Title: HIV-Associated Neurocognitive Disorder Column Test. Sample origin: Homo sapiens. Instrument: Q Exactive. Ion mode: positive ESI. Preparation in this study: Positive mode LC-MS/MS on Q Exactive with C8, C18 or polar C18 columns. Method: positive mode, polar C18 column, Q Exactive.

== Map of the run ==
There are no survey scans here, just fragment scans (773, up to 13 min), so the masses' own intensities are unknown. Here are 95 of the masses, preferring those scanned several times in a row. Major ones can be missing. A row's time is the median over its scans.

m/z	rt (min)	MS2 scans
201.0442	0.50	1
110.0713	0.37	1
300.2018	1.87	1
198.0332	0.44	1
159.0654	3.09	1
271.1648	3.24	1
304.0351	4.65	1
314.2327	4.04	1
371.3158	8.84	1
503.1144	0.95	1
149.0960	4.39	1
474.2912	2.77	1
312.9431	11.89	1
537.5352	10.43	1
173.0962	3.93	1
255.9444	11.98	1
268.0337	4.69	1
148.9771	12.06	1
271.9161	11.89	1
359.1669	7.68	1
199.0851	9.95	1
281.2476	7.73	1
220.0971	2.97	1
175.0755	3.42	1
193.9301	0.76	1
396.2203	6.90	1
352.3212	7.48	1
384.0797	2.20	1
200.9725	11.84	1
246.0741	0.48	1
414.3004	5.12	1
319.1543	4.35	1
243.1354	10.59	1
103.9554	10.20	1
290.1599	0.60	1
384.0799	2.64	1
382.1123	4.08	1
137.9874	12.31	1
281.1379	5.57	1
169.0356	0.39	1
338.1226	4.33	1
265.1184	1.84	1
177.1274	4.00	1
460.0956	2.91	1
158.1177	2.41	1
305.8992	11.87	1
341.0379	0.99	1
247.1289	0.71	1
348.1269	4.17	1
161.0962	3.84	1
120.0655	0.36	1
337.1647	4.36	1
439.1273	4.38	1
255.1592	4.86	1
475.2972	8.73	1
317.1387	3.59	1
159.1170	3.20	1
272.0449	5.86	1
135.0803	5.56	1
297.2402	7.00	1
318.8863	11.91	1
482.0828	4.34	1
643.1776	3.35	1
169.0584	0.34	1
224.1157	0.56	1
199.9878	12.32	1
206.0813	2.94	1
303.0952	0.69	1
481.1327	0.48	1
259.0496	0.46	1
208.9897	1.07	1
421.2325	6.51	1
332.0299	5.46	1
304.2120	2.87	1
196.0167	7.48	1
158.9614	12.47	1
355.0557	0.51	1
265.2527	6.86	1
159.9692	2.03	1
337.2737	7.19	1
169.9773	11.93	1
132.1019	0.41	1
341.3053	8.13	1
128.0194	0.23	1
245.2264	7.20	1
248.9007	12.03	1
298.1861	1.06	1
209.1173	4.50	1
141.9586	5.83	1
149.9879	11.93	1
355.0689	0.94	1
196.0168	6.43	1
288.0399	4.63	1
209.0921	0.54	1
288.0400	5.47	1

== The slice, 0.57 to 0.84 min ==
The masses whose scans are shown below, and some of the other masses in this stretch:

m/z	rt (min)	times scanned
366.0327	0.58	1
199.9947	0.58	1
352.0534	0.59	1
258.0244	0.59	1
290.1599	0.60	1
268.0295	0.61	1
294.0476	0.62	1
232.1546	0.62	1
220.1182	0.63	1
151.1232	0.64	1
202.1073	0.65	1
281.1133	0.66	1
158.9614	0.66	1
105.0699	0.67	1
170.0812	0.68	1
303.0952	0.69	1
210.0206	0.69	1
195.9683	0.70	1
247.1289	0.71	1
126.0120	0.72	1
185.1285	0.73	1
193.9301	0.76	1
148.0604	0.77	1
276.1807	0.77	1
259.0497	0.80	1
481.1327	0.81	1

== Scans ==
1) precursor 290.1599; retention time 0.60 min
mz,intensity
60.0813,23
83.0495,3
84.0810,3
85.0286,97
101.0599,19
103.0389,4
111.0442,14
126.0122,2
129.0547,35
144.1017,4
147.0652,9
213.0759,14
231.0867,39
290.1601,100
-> Tentatively the lipid CAR 6:1;O2 (C13H23NO6, [M+H]+). Estimated probability 0.74.
Fragment ions:
- 290.1601 = C13H24NO6+ precursor
- 231.0867 = C10H15O6+ loss of C3H9N
- 213.0759 = C10H13O5+
- 147.0652 = C6H11O4+
- 144.1017 = C7H14NO2+
- 129.0547 = C6H9O3+
- 111.0442 = C6H7O2+
- 101.0599 = C5H9O2+
- 85.0286 = C4H5O2+
- 60.0813 = C3H10N+

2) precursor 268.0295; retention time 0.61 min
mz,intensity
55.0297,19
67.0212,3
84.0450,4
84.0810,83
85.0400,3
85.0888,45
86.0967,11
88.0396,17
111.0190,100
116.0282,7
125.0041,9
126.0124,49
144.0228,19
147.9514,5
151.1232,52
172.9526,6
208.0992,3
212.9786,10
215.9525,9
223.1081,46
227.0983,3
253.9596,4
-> Fragments with one fitting formula: 111.0190 C4H3N2O2+, 88.0396 C3H6NO2+.

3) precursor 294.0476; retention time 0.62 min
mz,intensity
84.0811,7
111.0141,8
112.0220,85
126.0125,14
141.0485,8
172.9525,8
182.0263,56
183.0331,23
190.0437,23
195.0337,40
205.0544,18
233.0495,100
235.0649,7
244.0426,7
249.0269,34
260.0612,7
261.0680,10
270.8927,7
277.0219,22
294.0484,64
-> Mass differences fit NH3 to 277.0219, CH3NO to 249.0269. Fragments with one fitting formula: 84.0811 C5H10N+.

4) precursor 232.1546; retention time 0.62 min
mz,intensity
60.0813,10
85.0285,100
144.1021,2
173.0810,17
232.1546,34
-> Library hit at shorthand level: CAR 4:0 | C11H22NO4 | [M]+.
Fragment ions:
- 232.1546 = C11H22NO4+ precursor
- 173.0810 = C8H13O4+ loss of C3H9N
- 144.1021 = C7H14NO2+ loss of C4H8O2
- 85.0285 = C4H5O2+
- 60.0813 = C3H10N+

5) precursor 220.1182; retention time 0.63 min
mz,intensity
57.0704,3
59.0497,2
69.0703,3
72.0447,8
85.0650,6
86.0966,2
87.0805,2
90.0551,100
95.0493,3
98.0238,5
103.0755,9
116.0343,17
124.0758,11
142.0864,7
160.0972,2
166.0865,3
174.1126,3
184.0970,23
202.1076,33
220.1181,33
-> [M+H]+ of pantothenic acid (C9H17NO5); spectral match. CC(C)(CO)C(O)C(=O)NCCC(=O)O.
Fragment ions:
- 220.1181 = C9H18NO5+ precursor
- 202.1076 = C9H16NO4+ loss of H2O
- 184.0970 = C9H14NO3+ loss of 2 H2O
- 174.1126 = C8H16NO3+ loss of CH2O2
- 166.0865 = C9H12NO2+ loss of 3 H2O
- 160.0972 = C7H14NO3+ (*CNC(=O)C(O)C(C)(C)CO)
- 142.0864 = C7H12NO2+ loss of C2H6O3
- 124.0758 = C7H10NO+
- 116.0343 = C4H6NO3+ (*C(=O)NCCC(=O)O)
- 103.0755 = C5H11O2+ (*C(O)C(C)(C)CO)
- 98.0238 = C4H4NO2+
- 95.0493 = C6H7O+
- 90.0551 = C3H8NO2+
- 87.0805 = C5H11O+
- 86.0966 = C5H12N+
- 85.0650 = C5H9O+
- 72.0447 = C3H6NO+
- 69.0703 = C5H9+
- 59.0497 = C3H7O+
- 57.0704 = C4H9+

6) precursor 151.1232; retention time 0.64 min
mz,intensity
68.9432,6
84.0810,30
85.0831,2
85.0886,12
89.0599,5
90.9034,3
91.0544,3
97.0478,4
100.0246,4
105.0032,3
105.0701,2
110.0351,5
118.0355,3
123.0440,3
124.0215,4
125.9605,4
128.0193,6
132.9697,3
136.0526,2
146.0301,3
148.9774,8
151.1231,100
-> Best ion formula, uncertain: C9H15N2+.

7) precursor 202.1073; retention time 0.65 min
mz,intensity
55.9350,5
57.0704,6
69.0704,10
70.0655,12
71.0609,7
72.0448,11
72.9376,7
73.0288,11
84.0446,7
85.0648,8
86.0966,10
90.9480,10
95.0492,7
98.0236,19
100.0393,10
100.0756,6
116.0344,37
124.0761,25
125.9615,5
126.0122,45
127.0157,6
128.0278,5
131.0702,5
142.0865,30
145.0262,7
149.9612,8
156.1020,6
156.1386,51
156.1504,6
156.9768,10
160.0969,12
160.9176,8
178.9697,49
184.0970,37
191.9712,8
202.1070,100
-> Ion formula C9H16NO4+; adduct and structure open. Estimated probability 0.98.
Fragment ions:
- 202.1070 = C9H16NO4+ precursor
- 184.0970 = C9H14NO3+ loss of H2O
- 160.0969 = C7H14NO3+ loss of C2H2O
- 156.1020 = C8H14NO2+ loss of CH2O2
- 142.0865 = C7H12NO2+ loss of C2H4O2
- 131.0702 = C6H11O3+ loss of C3H5NO
- 124.0761 = C7H10NO+ loss of C2H6O3
- 116.0344 = C4H6NO3+ loss of C5H10O
- 100.0756 = C5H10NO+
- 100.0393 = C4H6NO2+
- 98.0236 = C4H4NO2+
- 95.0492 = C6H7O+
- 86.0966 = C5H12N+
- 85.0648 = C5H9O+
- 84.0446 = C4H6NO+
- 73.0288 = C3H5O2+
- 72.0448 = C3H6NO+
- 70.0655 = C4H8N+
- 69.0704 = C5H9+
- 57.0704 = C4H9+
Structure candidates for C9H17NO5 [M+H-H2O]+, most likely first:
- pantothenic acid, CC(C)(CO)C(O)C(=O)NCCC(=O)O: 28%
- other: 72%

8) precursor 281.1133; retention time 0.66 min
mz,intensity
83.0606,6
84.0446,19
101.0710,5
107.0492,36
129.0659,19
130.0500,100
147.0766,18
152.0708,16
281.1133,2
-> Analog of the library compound (NC(=O)CCC(NC(=O)CCc1ccccc1)C(=O)O); mass difference +1.9793, +O -CH2. Likely C13H16N2O5, observed as [M+H]+.
Fragment ions:
- 281.1133 = C13H17N2O5+ precursor
- 152.0708 = C8H10NO2+
- 147.0766 = C5H11N2O3+
- 130.0500 = C5H8NO3+
- 129.0659 = C5H9N2O2+
- 107.0492 = C7H7O+
- 101.0710 = C4H9N2O+
- 84.0446 = C4H6NO+
- 83.0606 = C4H7N2+

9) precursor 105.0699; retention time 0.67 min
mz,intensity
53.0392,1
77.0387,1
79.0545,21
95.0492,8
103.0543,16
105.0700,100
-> Ion formula C8H9+; adduct and structure open.

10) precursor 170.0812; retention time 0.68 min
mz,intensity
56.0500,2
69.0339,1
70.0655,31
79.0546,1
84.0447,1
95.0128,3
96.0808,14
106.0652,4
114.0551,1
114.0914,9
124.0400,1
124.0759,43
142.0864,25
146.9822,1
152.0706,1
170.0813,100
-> Ion formula C8H12NO3+; adduct and structure open. Estimated probability 1.00.
Fragment ions:
- 170.0813 = C8H12NO3+ precursor
- 142.0864 = C7H12NO2+ loss of CO
- 124.0759 = C7H10NO+ loss of CH2O2
- 114.0914 = C6H12NO+ loss of C2O2
- 106.0652 = C7H8N+ loss of CH2O2 + H2O
- 96.0808 = C6H10N+ loss of C2H2O3
- 95.0128 = C5H3O2+ loss of C3H9NO
- 70.0655 = C4H8N+
- 56.0500 = C3H6N+
Structure candidates for C8H11NO3 [M+H]+, most likely first:
- CC1OC(=O)C2CCCN2C1=O: 13%
- other: 87%

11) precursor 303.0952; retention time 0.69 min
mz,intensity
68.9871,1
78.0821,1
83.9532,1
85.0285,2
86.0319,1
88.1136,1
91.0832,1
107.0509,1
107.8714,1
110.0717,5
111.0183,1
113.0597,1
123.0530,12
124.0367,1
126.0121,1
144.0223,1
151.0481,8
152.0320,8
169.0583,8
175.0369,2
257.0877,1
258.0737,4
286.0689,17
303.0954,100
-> Appears at about the same time as scan 8, and the two masses fit one molecule, C13H16N2O5, as [M+H]+ there and [M+Na]+ here. Tentatively 3-hydroxyphenylacetoylglutamine, NC(=O)CCC(NC(=O)Cc1cccc(O)c1)C(=O)O or a related isomer (C13H16N2O5, [M+Na]+). Estimated probability 0.50.
Fragment ions:
- 303.0954 = C13H16N2NaO5+ precursor
- 286.0689 = C13H13NNaO5+ loss of NH3
- 258.0737 = C12H13NNaO4+ loss of CH3NO
- 175.0369 = C8H8NaO3+
- 169.0583 = C5H10N2NaO3+
- 152.0320 = C5H7NNaO3+
- 151.0481 = C5H8N2NaO2+
- 124.0367 = C4H7NNaO2+
- 123.0530 = C4H8N2NaO+
- 113.0597 = C6H9O2+
- 111.0183 = C4H3N2O2+
- 85.0285 = C4H5O2+

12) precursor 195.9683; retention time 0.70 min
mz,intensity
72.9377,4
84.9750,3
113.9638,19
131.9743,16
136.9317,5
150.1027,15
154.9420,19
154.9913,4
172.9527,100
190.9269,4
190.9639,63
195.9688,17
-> Reads as inorganic or metal-containing ion. Estimated probability 0.80.

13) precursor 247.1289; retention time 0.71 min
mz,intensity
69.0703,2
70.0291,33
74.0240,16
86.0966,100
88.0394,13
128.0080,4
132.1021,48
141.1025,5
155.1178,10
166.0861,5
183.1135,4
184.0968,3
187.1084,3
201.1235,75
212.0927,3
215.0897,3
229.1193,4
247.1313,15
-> Ion C10H19N2O5+, likely [M+H]+ of C10H18N2O5; structure open. Estimated probability 0.99.
Fragment ions:
- 247.1313 = C10H19N2O5+ precursor
- 229.1193 = C10H17N2O4+ loss of H2O
- 201.1235 = C9H17N2O3+ loss of CH2O2
- 183.1135 = C9H15N2O2+ loss of CH2O2 + H2O
- 166.0861 = C9H12NO2+
- 155.1178 = C8H15N2O+ loss of C2H4O4
- 141.1025 = C7H13N2O+
- 132.1021 = C6H14NO2+
- 88.0394 = C3H6NO2+
- 86.0966 = C5H12N+
- 74.0240 = C2H4NO2+
- 70.0291 = C3H4NO+
Structure candidates for C10H18N2O5 [M+H]+, most likely first:
- beta-Aspartylleucine, CC(C)CC(NC(=O)CC(N)C(=O)O)C(=O)O: 43%
- Asp-Ile, CCC(C)C(NC(=O)C(N)CC(=O)O)C(=O)O: 3%
- other: 54%

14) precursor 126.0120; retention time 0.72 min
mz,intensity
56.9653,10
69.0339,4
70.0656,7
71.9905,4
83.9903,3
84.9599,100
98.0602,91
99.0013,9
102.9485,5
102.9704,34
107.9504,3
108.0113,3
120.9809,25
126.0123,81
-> Reads as inorganic or metal-containing ion. Estimated probability 0.80.

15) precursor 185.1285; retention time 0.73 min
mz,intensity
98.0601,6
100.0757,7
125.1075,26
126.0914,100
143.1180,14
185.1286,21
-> Ion formula C9H17N2O2+; adduct and structure open. Estimated probability 1.00.
Fragment ions:
- 185.1286 = C9H17N2O2+ precursor
- 143.1180 = C7H15N2O+ loss of C2H2O
- 126.0914 = C7H12NO+ loss of C2H5NO
- 125.1075 = C7H13N2+ loss of C2H4O2
- 100.0757 = C5H10NO+ loss of C4H7NO
- 98.0601 = C5H8NO+ loss of C4H9NO

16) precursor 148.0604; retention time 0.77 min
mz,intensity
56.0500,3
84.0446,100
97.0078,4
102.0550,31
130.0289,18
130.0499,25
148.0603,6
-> glutamic acid, C5H9NO4, [M+H]+, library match (level 2). SMILES C(=O)(O)CCC(N)C(=O)O.
Fragment ions:
- 148.0603 = C5H10NO4+ precursor
- 130.0499 = C5H8NO3+ loss of H2O
- 102.0550 = C4H8NO2+ loss of CH2O2
- 84.0446 = C4H6NO+ loss of CH2O2 + H2O
- 56.0500 = C3H6N+ loss of C2H4O4

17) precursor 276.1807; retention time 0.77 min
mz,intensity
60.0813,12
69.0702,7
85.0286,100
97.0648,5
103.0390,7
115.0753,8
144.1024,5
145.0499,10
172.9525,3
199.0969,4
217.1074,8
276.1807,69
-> Lipid: CAR 6:0;O (C13H25NO5, [M+H]+).
Fragment ions:
- 276.1807 = C13H26NO5+ precursor
- 217.1074 = C10H17O5+ loss of C3H9N
- 199.0969 = C10H15O4+
- 145.0499 = C6H9O4+
- 144.1024 = C7H14NO2+
- 115.0753 = C6H11O2+
- 103.0390 = C4H7O3+
- 97.0648 = C6H9O+
- 85.0286 = C4H5O2+
- 69.0702 = C5H9+
- 60.0813 = C3H10N+

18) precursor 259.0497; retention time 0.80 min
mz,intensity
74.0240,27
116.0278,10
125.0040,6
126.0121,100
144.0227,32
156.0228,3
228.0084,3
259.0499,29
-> Ion C8H11N4O4S+, likely [M+H]+ of C8H10N4O4S; structure open. Estimated probability 0.94.
Fragment ions:
- 259.0499 = C8H11N4O4S+ precursor
- 144.0227 = C4H6N3OS+
- 126.0121 = C4H4N3S+
- 116.0278 = C3H6N3S+
- 74.0240 = C2H4NO2+
Structure candidates for C8H10N4O4S [M+H]+, most likely first:
- CON=C(C(=O)NCC(=O)O)c1csc(N)n1 (in silico): 20%
- Nc1nc(C(C=O)=NOCC(N)C(=O)O)cs1: 4%
- other: 76%

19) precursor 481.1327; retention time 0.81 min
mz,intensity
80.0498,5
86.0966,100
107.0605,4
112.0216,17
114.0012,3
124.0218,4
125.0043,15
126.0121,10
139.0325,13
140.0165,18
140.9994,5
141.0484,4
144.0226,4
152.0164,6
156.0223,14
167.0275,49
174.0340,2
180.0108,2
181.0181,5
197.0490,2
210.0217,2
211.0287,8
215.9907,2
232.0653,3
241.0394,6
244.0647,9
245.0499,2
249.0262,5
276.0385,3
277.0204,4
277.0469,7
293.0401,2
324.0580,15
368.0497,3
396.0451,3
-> Ion formula C19H25N6O5S2+; adduct and structure open. Estimated probability 1.00.
Fragment ions:
- 324.0580 = C12H14N5O2S2+
- 277.0469 = C13H13N2OS2+
- 181.0181 = C6H5N4OS+
- 167.0275 = C7H7N2OS+
- 156.0223 = C5H6N3OS+
- 152.0164 = C7H6NOS+
- 141.0484 = C6H9N2S+
- 140.0165 = C6H6NOS+
- 139.0325 = C6H7N2S+
- 126.0121 = C4H4N3S+
- 125.0043 = C4H3N3S+•
- 112.0216 = C5H6NS+
- 86.0966 = C5H12N+
- 80.0498 = C5H6N+

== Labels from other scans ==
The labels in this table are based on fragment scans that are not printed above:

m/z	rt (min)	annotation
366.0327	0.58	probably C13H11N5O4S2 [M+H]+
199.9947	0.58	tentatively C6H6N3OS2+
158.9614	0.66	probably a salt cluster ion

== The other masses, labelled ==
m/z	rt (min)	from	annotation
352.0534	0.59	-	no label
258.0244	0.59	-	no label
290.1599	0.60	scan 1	tentatively CAR 6:1;O2, C13H23NO6 [M+H]+
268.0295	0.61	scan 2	no label
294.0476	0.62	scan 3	no label
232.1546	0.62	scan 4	putatively CAR 4:0, C11H22NO4 [M]+
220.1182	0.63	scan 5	putatively pantothenic acid, C9H17NO5 [M+H]+
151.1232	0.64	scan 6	tentatively C9H15N2+
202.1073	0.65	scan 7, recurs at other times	C9H16NO4+ (perhaps background, or a peak's tail)
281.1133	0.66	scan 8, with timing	probably [M+H]+ of the molecule that gives 303.0952 (tentatively 3-hydroxyphenylacetoylglutamine or an isomer)
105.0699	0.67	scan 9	probably C8H9+
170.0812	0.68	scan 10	C8H12NO3+
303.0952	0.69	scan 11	tentatively 3-hydroxyphenylacetoylglutamine or an isomer, C13H16N2O5 [M+Na]+
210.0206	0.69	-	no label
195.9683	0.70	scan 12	probably an inorganic or metal-containing ion
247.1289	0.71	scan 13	probably C10H18N2O5 [M+H]+
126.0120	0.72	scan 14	probably an inorganic or metal-containing ion
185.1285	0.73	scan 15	C9H17N2O2+
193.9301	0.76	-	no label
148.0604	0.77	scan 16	putatively glutamic acid, C5H9NO4 [M+H]+
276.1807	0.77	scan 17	CAR 6:0;O, C13H25NO5 [M+H]+
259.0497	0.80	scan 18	probably C8H10N4O4S [M+H]+
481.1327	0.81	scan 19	C19H25N6O5S2+

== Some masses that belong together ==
- At 0.69 min, 2 masses probably come from one molecule, tentatively 3-hydroxyphenylacetoylglutamine or an isomer (C13H16N2O5): 303.0952 [M+Na]+ and 281.1133 [M+H]+.